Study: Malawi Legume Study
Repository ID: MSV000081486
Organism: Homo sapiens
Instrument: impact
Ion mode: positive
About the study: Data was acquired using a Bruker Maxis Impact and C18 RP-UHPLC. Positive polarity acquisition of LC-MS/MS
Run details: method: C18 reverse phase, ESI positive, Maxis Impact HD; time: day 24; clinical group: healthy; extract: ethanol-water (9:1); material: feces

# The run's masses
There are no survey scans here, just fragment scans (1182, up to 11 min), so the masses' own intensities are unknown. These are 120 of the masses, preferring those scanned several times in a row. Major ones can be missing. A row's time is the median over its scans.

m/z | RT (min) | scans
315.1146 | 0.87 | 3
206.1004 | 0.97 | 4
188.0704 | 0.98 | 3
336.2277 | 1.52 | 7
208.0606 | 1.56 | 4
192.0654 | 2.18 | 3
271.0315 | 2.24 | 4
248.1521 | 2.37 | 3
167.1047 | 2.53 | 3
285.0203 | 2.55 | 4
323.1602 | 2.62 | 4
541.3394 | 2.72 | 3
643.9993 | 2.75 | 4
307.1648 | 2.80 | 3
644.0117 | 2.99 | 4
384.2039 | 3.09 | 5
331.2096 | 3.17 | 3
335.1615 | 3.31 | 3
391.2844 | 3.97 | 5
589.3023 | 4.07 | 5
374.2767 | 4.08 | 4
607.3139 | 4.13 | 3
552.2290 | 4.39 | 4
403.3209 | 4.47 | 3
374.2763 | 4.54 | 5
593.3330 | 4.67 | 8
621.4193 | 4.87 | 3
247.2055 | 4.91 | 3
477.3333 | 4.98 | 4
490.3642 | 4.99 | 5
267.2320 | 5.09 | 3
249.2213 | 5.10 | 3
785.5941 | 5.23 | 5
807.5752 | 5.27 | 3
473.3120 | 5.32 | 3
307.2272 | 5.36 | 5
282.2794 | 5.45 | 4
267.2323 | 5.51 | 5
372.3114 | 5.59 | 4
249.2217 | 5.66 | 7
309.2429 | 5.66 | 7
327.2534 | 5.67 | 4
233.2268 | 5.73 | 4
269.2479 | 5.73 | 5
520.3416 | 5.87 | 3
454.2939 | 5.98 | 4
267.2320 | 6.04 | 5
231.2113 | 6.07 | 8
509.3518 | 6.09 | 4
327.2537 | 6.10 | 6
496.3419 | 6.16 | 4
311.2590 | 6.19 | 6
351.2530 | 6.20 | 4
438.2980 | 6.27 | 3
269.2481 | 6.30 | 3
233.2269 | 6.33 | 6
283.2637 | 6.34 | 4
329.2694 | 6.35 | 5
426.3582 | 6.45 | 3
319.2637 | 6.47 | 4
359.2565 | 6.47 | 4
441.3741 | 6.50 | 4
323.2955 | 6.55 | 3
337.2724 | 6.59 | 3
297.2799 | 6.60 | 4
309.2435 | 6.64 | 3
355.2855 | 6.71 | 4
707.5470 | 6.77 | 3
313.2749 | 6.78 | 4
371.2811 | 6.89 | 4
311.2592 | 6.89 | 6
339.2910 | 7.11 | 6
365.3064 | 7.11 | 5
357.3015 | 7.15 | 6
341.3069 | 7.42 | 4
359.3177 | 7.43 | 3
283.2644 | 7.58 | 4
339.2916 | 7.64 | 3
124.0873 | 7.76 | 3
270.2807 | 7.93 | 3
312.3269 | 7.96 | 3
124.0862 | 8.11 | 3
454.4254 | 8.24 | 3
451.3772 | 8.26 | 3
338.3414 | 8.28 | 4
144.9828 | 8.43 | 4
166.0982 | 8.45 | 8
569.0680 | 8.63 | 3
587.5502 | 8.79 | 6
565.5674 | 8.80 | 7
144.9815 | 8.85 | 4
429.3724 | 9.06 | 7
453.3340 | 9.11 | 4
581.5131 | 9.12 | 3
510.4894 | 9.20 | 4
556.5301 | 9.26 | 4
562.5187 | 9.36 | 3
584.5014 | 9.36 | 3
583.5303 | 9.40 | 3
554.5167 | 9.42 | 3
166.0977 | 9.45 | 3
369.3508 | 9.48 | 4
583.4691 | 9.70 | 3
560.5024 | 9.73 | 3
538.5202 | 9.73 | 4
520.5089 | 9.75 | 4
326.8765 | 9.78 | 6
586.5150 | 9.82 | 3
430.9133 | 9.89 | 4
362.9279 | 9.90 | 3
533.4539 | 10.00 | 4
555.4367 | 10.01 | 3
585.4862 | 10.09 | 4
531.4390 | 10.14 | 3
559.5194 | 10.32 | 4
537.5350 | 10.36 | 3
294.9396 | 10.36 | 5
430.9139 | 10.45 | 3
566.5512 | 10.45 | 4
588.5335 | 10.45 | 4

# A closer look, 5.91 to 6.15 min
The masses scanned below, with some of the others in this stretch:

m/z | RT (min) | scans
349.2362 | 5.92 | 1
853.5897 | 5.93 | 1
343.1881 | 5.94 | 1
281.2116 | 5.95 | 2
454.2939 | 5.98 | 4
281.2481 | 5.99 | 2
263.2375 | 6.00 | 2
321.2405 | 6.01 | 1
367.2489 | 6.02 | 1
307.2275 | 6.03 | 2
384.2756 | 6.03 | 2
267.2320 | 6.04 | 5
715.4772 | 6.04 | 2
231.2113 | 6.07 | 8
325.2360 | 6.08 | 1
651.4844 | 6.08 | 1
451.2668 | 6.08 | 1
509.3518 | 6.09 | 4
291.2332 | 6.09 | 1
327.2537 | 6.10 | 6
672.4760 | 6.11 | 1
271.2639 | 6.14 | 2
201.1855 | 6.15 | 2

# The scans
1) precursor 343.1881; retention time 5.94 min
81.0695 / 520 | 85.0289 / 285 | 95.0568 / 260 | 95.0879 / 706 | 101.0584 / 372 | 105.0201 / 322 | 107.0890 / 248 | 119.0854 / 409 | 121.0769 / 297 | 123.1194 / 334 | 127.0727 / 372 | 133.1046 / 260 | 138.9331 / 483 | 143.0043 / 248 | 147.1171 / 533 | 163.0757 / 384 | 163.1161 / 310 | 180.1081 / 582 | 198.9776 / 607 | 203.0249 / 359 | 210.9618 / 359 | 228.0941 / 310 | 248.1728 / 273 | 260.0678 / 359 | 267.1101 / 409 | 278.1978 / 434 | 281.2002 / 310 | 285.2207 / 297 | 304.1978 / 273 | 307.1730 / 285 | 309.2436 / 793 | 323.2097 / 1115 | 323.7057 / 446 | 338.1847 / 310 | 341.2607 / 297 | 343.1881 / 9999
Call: Low-mass fragments fit 147.1171 C11H15+, 85.0289 C4H5O2+.

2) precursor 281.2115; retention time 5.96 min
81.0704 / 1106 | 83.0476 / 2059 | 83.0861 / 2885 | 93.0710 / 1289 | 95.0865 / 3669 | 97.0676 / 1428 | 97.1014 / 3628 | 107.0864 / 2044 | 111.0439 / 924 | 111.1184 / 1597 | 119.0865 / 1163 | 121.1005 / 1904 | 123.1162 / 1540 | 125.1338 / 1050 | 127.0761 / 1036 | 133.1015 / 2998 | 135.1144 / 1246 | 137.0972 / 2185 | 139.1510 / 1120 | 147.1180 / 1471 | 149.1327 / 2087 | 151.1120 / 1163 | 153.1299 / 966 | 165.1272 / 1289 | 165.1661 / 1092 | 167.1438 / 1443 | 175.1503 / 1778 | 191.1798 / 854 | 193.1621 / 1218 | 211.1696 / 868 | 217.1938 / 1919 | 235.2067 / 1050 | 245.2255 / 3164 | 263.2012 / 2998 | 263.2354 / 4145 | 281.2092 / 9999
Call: Losses from the precursor: H2O to 263.2012, CH2O2 to 235.2067. Low-mass fragments fit 149.1327 C11H17+, 147.1180 C11H15+, 137.0972 C9H13O+, 133.1015 C10H13+, 125.1338 C9H17+, 119.0865 C9H11+, 111.1184 C8H15+, 107.0864 C8H11+, 97.1014 C7H13+, 95.0865 C7H11+, 93.0710 C7H9+, 83.0861 C6H11+, 81.0704 C6H9+.

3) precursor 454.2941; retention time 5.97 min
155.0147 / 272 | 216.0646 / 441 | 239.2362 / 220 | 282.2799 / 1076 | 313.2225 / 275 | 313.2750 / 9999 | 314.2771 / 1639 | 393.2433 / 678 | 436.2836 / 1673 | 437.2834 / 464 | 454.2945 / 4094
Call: LPE 16:0, C21H44NO7P, [M+H]+; lysophosphatidylethanolamine by its class-specific fragments.
Assigned peaks: 216.0646: C5H15NO6P+; 282.2799: C18H36NO+; 313.2750: C19H37O3+; 393.2433: C19H38O6P+ loss of C2H7NO; 436.2836: C21H43NO6P+ loss of H2O; 454.2945: C21H45NO7P+ precursor

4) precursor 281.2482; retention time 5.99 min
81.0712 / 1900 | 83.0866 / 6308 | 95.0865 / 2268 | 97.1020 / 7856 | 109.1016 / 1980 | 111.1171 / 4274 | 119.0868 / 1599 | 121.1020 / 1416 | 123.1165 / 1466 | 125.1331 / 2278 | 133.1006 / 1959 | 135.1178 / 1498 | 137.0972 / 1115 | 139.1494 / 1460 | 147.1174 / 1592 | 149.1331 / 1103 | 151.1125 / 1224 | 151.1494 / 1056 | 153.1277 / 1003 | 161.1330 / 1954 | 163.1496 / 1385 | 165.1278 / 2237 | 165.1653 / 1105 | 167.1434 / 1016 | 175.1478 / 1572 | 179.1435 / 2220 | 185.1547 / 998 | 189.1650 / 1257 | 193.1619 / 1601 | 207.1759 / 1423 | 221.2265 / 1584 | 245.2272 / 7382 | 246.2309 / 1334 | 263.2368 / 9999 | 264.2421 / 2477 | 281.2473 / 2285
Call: Ion formula C18H33O2+; adduct and structure open. (p = 1.00). Likely class: Fatty Acyls.
Assigned peaks: 81.0712: C6H9+; 83.0866: C6H11+; 95.0865: C7H11+; 97.1020: C7H13+; 109.1016: C8H13+; 111.1171: C8H15+; 119.0868: C9H11+; 121.1020: C9H13+; 123.1165: C9H15+; 125.1331: C9H17+; 133.1006: C10H13+; 135.1178: C10H15+; 137.0972: C9H13O+; 139.1494: C10H19+; 147.1174: C11H15+; 149.1331: C11H17+; 151.1125: C10H15O+; 151.1494: C11H19+; 153.1277: C10H17O+; 163.1496: C12H19+; 165.1278: C11H17O+; 165.1653: C12H21+; 167.1434: C11H19O+; 179.1435: C12H19O+; 185.1547: C11H21O2+ loss of C7H12; 207.1759: C14H23O+ loss of C4H10O; 221.2265: C16H29+ loss of C2H4O2; 245.2272: C18H29+ loss of 2 H2O; 263.2368: C18H31O+ loss of H2O; 281.2473: C18H33O2+ precursor

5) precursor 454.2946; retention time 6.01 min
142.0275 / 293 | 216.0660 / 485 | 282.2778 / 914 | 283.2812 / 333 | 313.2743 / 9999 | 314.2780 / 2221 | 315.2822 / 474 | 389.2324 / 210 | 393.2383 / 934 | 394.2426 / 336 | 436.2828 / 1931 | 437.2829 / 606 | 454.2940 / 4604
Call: [M+H]+ of LPE 16:0, C21H44NO7P (rule-based lipid annotation).
Assigned peaks: 313.2743: C19H37O3+; 436.2828: C21H43NO6P+ loss of H2O; 454.2940: C21H45NO7P+ precursor

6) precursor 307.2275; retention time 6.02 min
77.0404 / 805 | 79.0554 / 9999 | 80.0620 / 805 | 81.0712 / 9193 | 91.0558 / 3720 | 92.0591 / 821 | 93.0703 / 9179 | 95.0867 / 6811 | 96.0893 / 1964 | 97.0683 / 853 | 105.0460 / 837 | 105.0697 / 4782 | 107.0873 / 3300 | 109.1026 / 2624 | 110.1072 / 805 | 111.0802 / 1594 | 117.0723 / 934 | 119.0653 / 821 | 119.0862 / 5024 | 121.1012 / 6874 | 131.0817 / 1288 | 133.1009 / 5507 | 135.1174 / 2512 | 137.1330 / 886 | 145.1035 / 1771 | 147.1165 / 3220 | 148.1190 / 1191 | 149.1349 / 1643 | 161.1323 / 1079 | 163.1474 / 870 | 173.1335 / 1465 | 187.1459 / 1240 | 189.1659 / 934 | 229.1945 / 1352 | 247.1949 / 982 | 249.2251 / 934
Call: Ion formula C19H31O3+; adduct and structure open. (p = 1.00).
Assigned peaks: 79.0554: C6H7+; 81.0712: C6H9+; 91.0558: C7H7+; 93.0703: C7H9+; 95.0867: C7H11+; 105.0697: C8H9+; 109.1026: C8H13+; 111.0802: C7H11O+; 119.0862: C9H11+; 121.1012: C9H13+; 133.1009: C10H13+; 135.1174: C10H15+; 137.1330: C10H17+; 147.1165: C11H15+; 161.1323: C12H17+; 173.1335: C13H17+; 189.1659: C14H21+; 229.1945: C17H25+ loss of C2H6O3

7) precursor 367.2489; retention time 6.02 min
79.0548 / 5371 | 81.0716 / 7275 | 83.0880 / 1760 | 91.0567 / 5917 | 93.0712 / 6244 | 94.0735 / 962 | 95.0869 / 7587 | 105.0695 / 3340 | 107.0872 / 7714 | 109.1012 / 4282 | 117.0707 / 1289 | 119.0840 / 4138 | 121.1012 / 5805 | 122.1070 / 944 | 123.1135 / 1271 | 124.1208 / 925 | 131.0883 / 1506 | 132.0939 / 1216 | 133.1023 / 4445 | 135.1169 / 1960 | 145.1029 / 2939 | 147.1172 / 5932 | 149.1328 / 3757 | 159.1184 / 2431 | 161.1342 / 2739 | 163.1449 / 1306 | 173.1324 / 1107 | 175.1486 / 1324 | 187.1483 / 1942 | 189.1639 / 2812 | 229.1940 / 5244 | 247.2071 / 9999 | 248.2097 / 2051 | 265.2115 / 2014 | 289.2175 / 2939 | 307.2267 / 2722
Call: Ion formula C21H35O5+; adduct and structure open. (p = 0.94).
Assigned peaks: 79.0548: C6H7+; 93.0712: C7H9+; 95.0869: C7H11+; 105.0695: C8H9+; 107.0872: C8H11+; 109.1012: C8H13+; 117.0707: C9H9+; 121.1012: C9H13+; 132.0939: C10H12+•; 133.1023: C10H13+; 135.1169: C10H15+; 145.1029: C11H13+; 147.1172: C11H15+; 149.1328: C11H17+; 159.1184: C12H15+; 161.1342: C12H17+; 173.1324: C13H17+; 175.1486: C13H19+; 187.1483: C14H19+; 189.1639: C14H21+; 247.2071: C17H27O+; 289.2175: C19H29O2+ loss of C2H6O3; 307.2267: C19H31O3+ loss of C2H4O2

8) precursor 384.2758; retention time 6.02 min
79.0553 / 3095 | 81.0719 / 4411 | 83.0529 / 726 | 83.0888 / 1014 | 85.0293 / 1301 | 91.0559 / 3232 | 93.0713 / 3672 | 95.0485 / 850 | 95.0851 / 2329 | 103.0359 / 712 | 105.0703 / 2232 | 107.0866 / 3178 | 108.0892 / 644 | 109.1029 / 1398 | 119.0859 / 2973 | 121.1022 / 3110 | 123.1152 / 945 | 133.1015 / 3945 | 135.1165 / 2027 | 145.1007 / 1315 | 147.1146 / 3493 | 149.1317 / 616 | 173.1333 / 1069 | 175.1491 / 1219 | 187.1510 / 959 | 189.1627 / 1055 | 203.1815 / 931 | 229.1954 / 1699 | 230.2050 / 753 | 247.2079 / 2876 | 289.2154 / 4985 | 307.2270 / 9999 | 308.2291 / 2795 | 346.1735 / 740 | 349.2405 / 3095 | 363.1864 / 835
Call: Likely formula C21H34O5 ([M+NH4]+, ion C21H38NO5+). (p = 0.90).
Assigned peaks: 79.0553: C6H7+; 85.0293: C4H5O2+; 93.0713: C7H9+; 95.0485: C6H7O+; 95.0851: C7H11+; 105.0703: C8H9+; 107.0866: C8H11+; 119.0859: C9H11+; 121.1022: C9H13+; 133.1015: C10H13+; 135.1165: C10H15+; 145.1007: C11H13+; 173.1333: C13H17+; 175.1491: C13H19+; 203.1815: C15H23+; 247.2079: C17H27O+; 289.2154: C19H29O2+; 307.2270: C19H31O3+ loss of C2H7NO2; 349.2405: C21H33O4+ loss of H2O + NH3

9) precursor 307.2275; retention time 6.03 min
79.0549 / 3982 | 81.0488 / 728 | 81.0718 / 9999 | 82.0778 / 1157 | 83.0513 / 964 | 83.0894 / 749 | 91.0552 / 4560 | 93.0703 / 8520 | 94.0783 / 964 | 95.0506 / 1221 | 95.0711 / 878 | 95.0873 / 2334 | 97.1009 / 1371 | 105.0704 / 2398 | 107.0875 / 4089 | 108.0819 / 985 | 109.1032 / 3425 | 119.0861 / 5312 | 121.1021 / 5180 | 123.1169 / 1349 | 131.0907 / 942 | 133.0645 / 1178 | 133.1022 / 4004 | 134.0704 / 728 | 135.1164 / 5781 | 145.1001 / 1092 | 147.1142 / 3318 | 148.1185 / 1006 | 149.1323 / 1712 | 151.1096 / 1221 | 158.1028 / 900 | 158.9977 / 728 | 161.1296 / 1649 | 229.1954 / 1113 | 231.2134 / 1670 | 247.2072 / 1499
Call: Ion formula C19H31O3+; adduct and structure open. (p = 1.00).
Assigned peaks: 79.0549: C6H7+; 91.0552: C7H7+; 93.0703: C7H9+; 95.0506: C6H7O+; 97.1009: C7H13+; 105.0704: C8H9+; 119.0861: C9H11+; 121.1021: C9H13+; 123.1169: C9H15+; 133.0645: C9H9O+; 133.1022: C10H13+; 135.1164: C10H15+; 149.1323: C11H17+; 229.1954: C17H25+ loss of C2H6O3; 231.2134: C17H27+ loss of C2H4O3; 247.2072: C17H27O+ loss of C2H4O2

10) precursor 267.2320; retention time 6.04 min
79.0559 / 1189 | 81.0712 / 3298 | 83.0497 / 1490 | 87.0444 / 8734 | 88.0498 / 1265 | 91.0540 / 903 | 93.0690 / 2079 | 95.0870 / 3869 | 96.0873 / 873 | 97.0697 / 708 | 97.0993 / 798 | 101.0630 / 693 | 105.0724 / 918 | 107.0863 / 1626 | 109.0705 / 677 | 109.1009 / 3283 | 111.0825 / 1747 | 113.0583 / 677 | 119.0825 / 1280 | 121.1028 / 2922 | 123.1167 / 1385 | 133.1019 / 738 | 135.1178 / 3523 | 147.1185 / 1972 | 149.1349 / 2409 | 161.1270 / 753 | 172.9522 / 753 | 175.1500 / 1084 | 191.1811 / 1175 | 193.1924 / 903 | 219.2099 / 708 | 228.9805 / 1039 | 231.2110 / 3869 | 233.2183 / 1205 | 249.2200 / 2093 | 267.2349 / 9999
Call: Ion formula C17H31O2+; adduct and structure open. (p = 0.99).
Assigned peaks: 81.0712: C6H9+; 83.0497: C5H7O+; 87.0444: C4H7O2+; 91.0540: C7H7+; 93.0690: C7H9+; 95.0870: C7H11+; 107.0863: C8H11+; 109.1009: C8H13+; 121.1028: C9H13+; 123.1167: C9H15+; 133.1019: C10H13+; 135.1178: C10H15+; 191.1811: C14H23+ loss of C3H8O2; 219.2099: C16H27+ loss of CH4O2; 231.2110: C17H27+ loss of 2 H2O; 267.2349: C17H31O2+ precursor

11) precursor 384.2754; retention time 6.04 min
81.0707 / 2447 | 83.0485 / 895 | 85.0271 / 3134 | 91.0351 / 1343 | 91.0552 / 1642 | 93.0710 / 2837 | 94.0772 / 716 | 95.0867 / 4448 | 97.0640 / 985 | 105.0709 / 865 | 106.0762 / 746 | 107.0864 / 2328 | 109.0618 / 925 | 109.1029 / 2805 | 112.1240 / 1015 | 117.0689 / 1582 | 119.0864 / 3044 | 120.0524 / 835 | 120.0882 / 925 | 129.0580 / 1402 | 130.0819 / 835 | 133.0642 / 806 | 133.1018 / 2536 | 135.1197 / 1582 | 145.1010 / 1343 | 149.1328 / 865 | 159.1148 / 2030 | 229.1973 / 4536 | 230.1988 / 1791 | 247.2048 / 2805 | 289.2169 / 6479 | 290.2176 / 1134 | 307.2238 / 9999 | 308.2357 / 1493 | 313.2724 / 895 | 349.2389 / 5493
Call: Likely formula C21H34O5 ([M+NH4]+, ion C21H38NO5+). (p = 0.92).
Assigned peaks: 81.0707: C6H9+; 83.0485: C5H7O+; 91.0552: C7H7+; 93.0710: C7H9+; 95.0867: C7H11+; 97.0640: C6H9O+; 105.0709: C8H9+; 107.0864: C8H11+; 119.0864: C9H11+; 133.0642: C9H9O+; 133.1018: C10H13+; 145.1010: C11H13+; 149.1328: C11H17+; 247.2048: C17H27O+; 289.2169: C19H29O2+; 308.2357: C19H32O3+•; 349.2389: C21H33O4+ loss of H2O + NH3

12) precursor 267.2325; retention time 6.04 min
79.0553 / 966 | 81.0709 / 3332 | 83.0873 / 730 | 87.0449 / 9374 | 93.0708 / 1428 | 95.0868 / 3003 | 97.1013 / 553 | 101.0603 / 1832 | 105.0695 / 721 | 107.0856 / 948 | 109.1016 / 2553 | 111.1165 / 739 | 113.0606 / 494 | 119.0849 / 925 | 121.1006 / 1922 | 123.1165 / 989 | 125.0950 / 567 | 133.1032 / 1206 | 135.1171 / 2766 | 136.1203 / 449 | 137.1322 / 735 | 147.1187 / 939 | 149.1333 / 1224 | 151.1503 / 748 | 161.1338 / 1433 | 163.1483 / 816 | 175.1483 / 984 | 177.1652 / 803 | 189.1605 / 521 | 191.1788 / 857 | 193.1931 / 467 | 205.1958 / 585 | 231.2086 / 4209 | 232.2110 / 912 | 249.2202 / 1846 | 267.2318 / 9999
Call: Ion formula C17H31O2+; adduct and structure open. (p = 1.00).
Assigned peaks: 79.0553: C6H7+; 81.0709: C6H9+; 87.0449: C4H7O2+; 93.0708: C7H9+; 95.0868: C7H11+; 97.1013: C7H13+; 101.0603: C5H9O2+; 105.0695: C8H9+; 107.0856: C8H11+; 109.1016: C8H13+; 111.1165: C8H15+; 113.0606: C6H9O2+; 119.0849: C9H11+; 121.1006: C9H13+; 123.1165: C9H15+; 135.1171: C10H15+; 137.1322: C10H17+; 149.1333: C11H17+; 163.1483: C12H19+; 177.1652: C13H21+ loss of C4H10O2; 191.1788: C14H23+ loss of C3H8O2; 205.1958: C15H25+ loss of C2H6O2; 267.2318: C17H31O2+ precursor

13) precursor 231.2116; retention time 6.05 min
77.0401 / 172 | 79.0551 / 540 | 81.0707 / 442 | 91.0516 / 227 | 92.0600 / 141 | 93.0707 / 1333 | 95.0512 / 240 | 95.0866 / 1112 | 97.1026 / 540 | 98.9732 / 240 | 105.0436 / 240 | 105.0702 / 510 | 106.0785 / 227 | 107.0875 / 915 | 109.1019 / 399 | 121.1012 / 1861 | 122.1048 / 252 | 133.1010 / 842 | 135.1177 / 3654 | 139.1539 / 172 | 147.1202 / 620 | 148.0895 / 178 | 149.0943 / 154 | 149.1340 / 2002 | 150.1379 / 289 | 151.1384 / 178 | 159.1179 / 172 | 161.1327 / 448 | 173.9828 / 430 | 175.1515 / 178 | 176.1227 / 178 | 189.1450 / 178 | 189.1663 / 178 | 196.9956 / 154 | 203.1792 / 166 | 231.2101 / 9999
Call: Ion formula C17H27+; adduct and structure open. (p = 1.00).
Assigned peaks: 77.0401: C6H5+; 79.0551: C6H7+; 81.0707: C6H9+; 93.0707: C7H9+; 95.0866: C7H11+; 97.1026: C7H13+; 105.0702: C8H9+; 109.1019: C8H13+; 121.1012: C9H13+; 133.1010: C10H13+ loss of C7H14; 135.1177: C10H15+ loss of C7H12; 149.1340: C11H17+ loss of C6H10; 159.1179: C12H15+ loss of C5H12; 161.1327: C12H17+ loss of C5H10; 203.1792: C15H23+ loss of C2H4; 231.2101: C17H27+ precursor
Candidates for C17H28O [M+H-H2O]+, with the chance of each: 0.04 OC1(C2CCC3CCCCC3C2)C2CCCCC21; 0.04 8-(cyclohepten-1-yl)spiro[4.5]decan-8-ol, OC1(C2=CCCCCC2)CCC2(CCCC2)CC1; 0.04 di(cycloocten-1-yl)methanol, OC(C1=CCCCCCC1)C1=CCCCCCC1; 0.88 none of these

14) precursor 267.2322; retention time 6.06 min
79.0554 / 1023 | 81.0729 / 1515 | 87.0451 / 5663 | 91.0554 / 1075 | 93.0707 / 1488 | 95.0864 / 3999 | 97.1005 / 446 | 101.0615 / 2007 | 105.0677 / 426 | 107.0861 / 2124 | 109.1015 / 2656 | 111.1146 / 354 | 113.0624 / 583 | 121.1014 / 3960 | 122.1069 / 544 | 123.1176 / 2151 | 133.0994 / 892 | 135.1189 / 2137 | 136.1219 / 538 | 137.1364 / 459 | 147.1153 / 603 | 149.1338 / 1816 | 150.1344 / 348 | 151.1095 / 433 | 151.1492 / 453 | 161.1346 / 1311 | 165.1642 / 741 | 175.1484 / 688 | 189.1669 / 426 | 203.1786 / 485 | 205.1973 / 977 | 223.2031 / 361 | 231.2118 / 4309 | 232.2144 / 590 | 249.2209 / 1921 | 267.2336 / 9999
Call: Ion formula C17H31O2+; adduct and structure open. (p = 1.00).
Assigned peaks: 79.0554: C6H7+; 87.0451: C4H7O2+; 91.0554: C7H7+; 93.0707: C7H9+; 95.0864: C7H11+; 97.1005: C7H13+; 107.0861: C8H11+; 109.1015: C8H13+; 121.1014: C9H13+; 123.1176: C9H15+; 149.1338: C11H17+; 151.1492: C11H19+; 165.1642: C12H21+; 203.1786: C15H23+; 205.1973: C15H25+ loss of C2H6O2; 231.2118: C17H27+ loss of 2 H2O; 249.2209: C17H29O+ loss of H2O; 267.2336: C17H31O2+ precursor

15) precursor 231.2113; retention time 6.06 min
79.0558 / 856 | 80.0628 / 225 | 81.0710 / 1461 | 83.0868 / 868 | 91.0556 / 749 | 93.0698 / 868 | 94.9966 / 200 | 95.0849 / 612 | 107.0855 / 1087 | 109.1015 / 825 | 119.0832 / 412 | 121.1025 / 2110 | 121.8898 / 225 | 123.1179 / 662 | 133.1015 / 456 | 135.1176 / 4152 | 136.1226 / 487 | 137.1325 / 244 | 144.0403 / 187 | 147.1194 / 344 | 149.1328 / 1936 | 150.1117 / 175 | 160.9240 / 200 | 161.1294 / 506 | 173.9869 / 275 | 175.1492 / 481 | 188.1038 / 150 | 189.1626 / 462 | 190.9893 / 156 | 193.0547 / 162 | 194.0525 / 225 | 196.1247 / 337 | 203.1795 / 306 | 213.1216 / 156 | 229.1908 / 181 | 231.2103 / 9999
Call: Ion formula C17H27+; adduct and structure open. (p = 1.00).
Assigned peaks: 81.0710: C6H9+; 83.0868: C6H11+; 91.0556: C7H7+; 93.0698: C7H9+; 95.0849: C7H11+; 107.0855: C8H11+; 109.1015: C8H13+; 121.1025: C9H13+; 123.1179: C9H15+; 133.1015: C10H13+ loss of C7H14; 135.1176: C10H15+ loss of C7H12; 137.1325: C10H17+ loss of C7H10; 149.1328: C11H17+ loss of C6H10; 175.1492: C13H19+ loss of C4H8; 203.1795: C15H23+ loss of C2H4; 231.2103: C17H27+ precursor
Candidates for C17H28O [M+H-H2O]+, with the chance of each: 0.04 OC1(C2CCC3CCCCC3C2)C2CCCCC21; 0.04 8-(cyclohepten-1-yl)spiro[4.5]decan-8-ol, OC1(C2=CCCCCC2)CCC2(CCCC2)CC1; 0.04 di(cycloocten-1-yl)methanol, OC(C1=CCCCCCC1)C1=CCCCCCC1; 0.88 none of these

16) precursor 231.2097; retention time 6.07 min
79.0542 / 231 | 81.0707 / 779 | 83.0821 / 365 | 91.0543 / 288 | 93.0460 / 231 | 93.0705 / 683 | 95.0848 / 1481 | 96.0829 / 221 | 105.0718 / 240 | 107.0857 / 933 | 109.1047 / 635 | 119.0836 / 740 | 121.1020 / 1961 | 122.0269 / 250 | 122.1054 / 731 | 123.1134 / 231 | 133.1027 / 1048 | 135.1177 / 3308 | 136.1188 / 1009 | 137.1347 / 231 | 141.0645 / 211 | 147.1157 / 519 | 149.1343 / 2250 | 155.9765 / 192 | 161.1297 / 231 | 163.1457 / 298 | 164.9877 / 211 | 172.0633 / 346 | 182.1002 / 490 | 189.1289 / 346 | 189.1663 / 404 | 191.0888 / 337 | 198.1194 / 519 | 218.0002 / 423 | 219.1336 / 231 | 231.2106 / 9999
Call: Ion formula C17H27+; adduct and structure open. This scan alone may not settle the call. (p = 0.97).
Assigned peaks: 79.0542: C6H7+; 81.0707: C6H9+; 91.0543: C7H7+; 93.0705: C7H9+; 95.0848: C7H11+; 107.0857: C8H11+; 121.1020: C9H13+; 133.1027: C10H13+ loss of C7H14; 135.1177: C10H15+ loss of C7H12; 231.2106: C17H27+ precursor

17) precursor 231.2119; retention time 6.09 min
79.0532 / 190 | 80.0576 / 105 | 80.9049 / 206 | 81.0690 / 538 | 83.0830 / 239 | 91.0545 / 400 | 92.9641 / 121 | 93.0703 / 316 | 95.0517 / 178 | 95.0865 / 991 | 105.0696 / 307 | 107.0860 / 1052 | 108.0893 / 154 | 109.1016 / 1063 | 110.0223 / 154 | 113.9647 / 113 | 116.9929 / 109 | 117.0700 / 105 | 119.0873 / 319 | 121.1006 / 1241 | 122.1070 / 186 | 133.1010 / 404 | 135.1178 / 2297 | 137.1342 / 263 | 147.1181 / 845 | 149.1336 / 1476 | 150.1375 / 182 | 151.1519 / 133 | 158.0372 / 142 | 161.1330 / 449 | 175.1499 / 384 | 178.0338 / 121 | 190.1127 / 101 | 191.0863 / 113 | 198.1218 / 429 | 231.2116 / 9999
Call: Ion formula C17H27+; adduct and structure open. (p = 1.00).
Assigned peaks: 81.0690: C6H9+; 91.0545: C7H7+; 93.0703: C7H9+; 95.0865: C7H11+; 105.0696: C8H9+; 107.0860: C8H11+; 109.1016: C8H13+; 117.0700: C9H9+; 121.1006: C9H13+; 133.1010: C10H13+ loss of C7H14; 135.1178: C10H15+ loss of C7H12; 137.1342: C10H17+ loss of C7H10; 147.1181: C11H15+ loss of C6H12; 149.1336: C11H17+ loss of C6H10; 161.1330: C12H17+ loss of C5H10; 175.1499: C13H19+ loss of C4H8; 231.2116: C17H27+ precursor
Candidates for C17H28O [M+H-H2O]+, with the chance of each: 0.04 OC1(C2CCC3CCCCC3C2)C2CCCCC21; 0.04 8-(cyclohepten-1-yl)spiro[4.5]decan-8-ol, OC1(C2=CCCCCC2)CCC2(CCCC2)CC1; 0.04 di(cycloocten-1-yl)methanol, OC(C1=CCCCCCC1)C1=CCCCCCC1; 0.88 none of these

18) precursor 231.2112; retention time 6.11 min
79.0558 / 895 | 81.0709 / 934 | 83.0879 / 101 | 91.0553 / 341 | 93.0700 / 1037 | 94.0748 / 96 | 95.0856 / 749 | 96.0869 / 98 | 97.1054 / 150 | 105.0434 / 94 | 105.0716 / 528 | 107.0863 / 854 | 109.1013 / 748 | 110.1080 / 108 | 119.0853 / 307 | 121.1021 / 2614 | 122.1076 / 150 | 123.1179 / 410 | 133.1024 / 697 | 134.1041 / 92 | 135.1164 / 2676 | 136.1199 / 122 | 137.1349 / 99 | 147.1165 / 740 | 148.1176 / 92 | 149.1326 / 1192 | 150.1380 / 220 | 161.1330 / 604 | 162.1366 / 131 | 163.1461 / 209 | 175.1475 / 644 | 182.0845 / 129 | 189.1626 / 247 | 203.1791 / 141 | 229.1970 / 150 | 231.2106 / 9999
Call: Ion formula C17H27+; adduct and structure open. (p = 1.00).
Assigned peaks: 81.0709: C6H9+; 91.0553: C7H7+; 93.0700: C7H9+; 95.0856: C7H11+; 107.0863: C8H11+; 109.1013: C8H13+; 119.0853: C9H11+; 121.1021: C9H13+; 123.1179: C9H15+; 133.1024: C10H13+ loss of C7H14; 135.1164: C10H15+ loss of C7H12; 147.1165: C11H15+ loss of C6H12; 149.1326: C11H17+ loss of C6H10; 161.1330: C12H17+ loss of C5H10; 175.1475: C13H19+ loss of C4H8; 203.1791: C15H23+ loss of C2H4; 231.2106: C17H27+ precursor
Candidates for C17H28O [M+H-H2O]+, with the chance of each: 0.04 OC1(C2CCC3CCCCC3C2)C2CCCCC21; 0.04 8-(cyclohepten-1-yl)spiro[4.5]decan-8-ol, OC1(C2=CCCCCC2)CCC2(CCCC2)CC1; 0.04 di(cycloocten-1-yl)methanol, OC(C1=CCCCCCC1)C1=CCCCCCC1; 0.88 none of these

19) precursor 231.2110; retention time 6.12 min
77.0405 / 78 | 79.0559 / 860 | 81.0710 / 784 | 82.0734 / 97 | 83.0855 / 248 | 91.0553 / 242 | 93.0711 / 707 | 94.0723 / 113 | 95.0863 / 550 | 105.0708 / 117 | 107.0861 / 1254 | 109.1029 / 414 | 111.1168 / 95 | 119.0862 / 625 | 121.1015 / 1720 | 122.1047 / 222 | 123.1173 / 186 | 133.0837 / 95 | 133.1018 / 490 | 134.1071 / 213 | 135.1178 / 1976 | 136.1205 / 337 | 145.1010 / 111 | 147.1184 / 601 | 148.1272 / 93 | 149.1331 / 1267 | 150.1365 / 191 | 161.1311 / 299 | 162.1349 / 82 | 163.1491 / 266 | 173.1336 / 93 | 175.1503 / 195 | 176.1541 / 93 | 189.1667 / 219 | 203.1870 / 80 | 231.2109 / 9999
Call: Ion formula C17H27+; adduct and structure open. (p = 1.00).
Assigned peaks: 81.0710: C6H9+; 83.0855: C6H11+; 91.0553: C7H7+; 93.0711: C7H9+; 95.0863: C7H11+; 105.0708: C8H9+; 107.0861: C8H11+; 111.1168: C8H15+; 119.0862: C9H11+; 121.1015: C9H13+; 123.1173: C9H15+; 133.1018: C10H13+ loss of C7H14; 135.1178: C10H15+ loss of C7H12; 145.1010: C11H13+ loss of C6H14; 147.1184: C11H15+ loss of C6H12; 149.1331: C11H17+ loss of C6H10; 163.1491: C12H19+ loss of C5H8; 173.1336: C13H17+ loss of C4H10; 231.2109: C17H27+ precursor
Candidates for C17H28O [M+H-H2O]+, with the chance of each: 0.04 OC1(C2CCC3CCCCC3C2)C2CCCCC21; 0.04 8-(cyclohepten-1-yl)spiro[4.5]decan-8-ol, OC1(C2=CCCCCC2)CCC2(CCCC2)CC1; 0.04 di(cycloocten-1-yl)methanol, OC(C1=CCCCCCC1)C1=CCCCCCC1; 0.88 none of these

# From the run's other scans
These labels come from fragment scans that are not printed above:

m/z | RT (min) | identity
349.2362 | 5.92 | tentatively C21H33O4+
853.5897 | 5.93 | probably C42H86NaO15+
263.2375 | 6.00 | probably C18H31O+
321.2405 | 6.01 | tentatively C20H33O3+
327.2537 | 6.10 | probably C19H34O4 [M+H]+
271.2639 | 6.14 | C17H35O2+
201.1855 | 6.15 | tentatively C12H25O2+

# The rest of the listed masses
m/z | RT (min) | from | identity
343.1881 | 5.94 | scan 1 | unassigned
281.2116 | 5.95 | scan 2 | unassigned
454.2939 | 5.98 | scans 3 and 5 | LPE 16:0, C21H44NO7P [M+H]+
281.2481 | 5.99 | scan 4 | C18H33O2+
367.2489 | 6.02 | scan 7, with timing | probably [M+H]+ of the molecule that gives 384.2756 (C21H34O5)
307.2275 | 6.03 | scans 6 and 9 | C19H31O3+
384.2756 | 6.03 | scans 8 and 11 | probably C21H34O5 [M+NH4]+
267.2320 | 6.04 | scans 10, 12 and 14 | C17H31O2+
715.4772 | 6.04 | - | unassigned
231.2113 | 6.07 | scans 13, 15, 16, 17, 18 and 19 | C17H27+
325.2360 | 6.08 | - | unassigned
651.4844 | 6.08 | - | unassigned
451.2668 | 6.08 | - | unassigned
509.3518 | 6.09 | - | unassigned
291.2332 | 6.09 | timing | probably [M+H-2H2O]+ of the molecule that gives 327.2537 (C19H34O4)
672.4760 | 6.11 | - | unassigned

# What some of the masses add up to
- At 6.03 min, 2 masses probably come from one molecule, C21H34O5: 384.2756 [M+NH4]+ and 367.2489 [M+H]+.
- At 6.10 min, 2 masses probably come from one molecule, C19H34O4: 327.2537 [M+H]+ and 291.2332 [M+H-2H2O]+.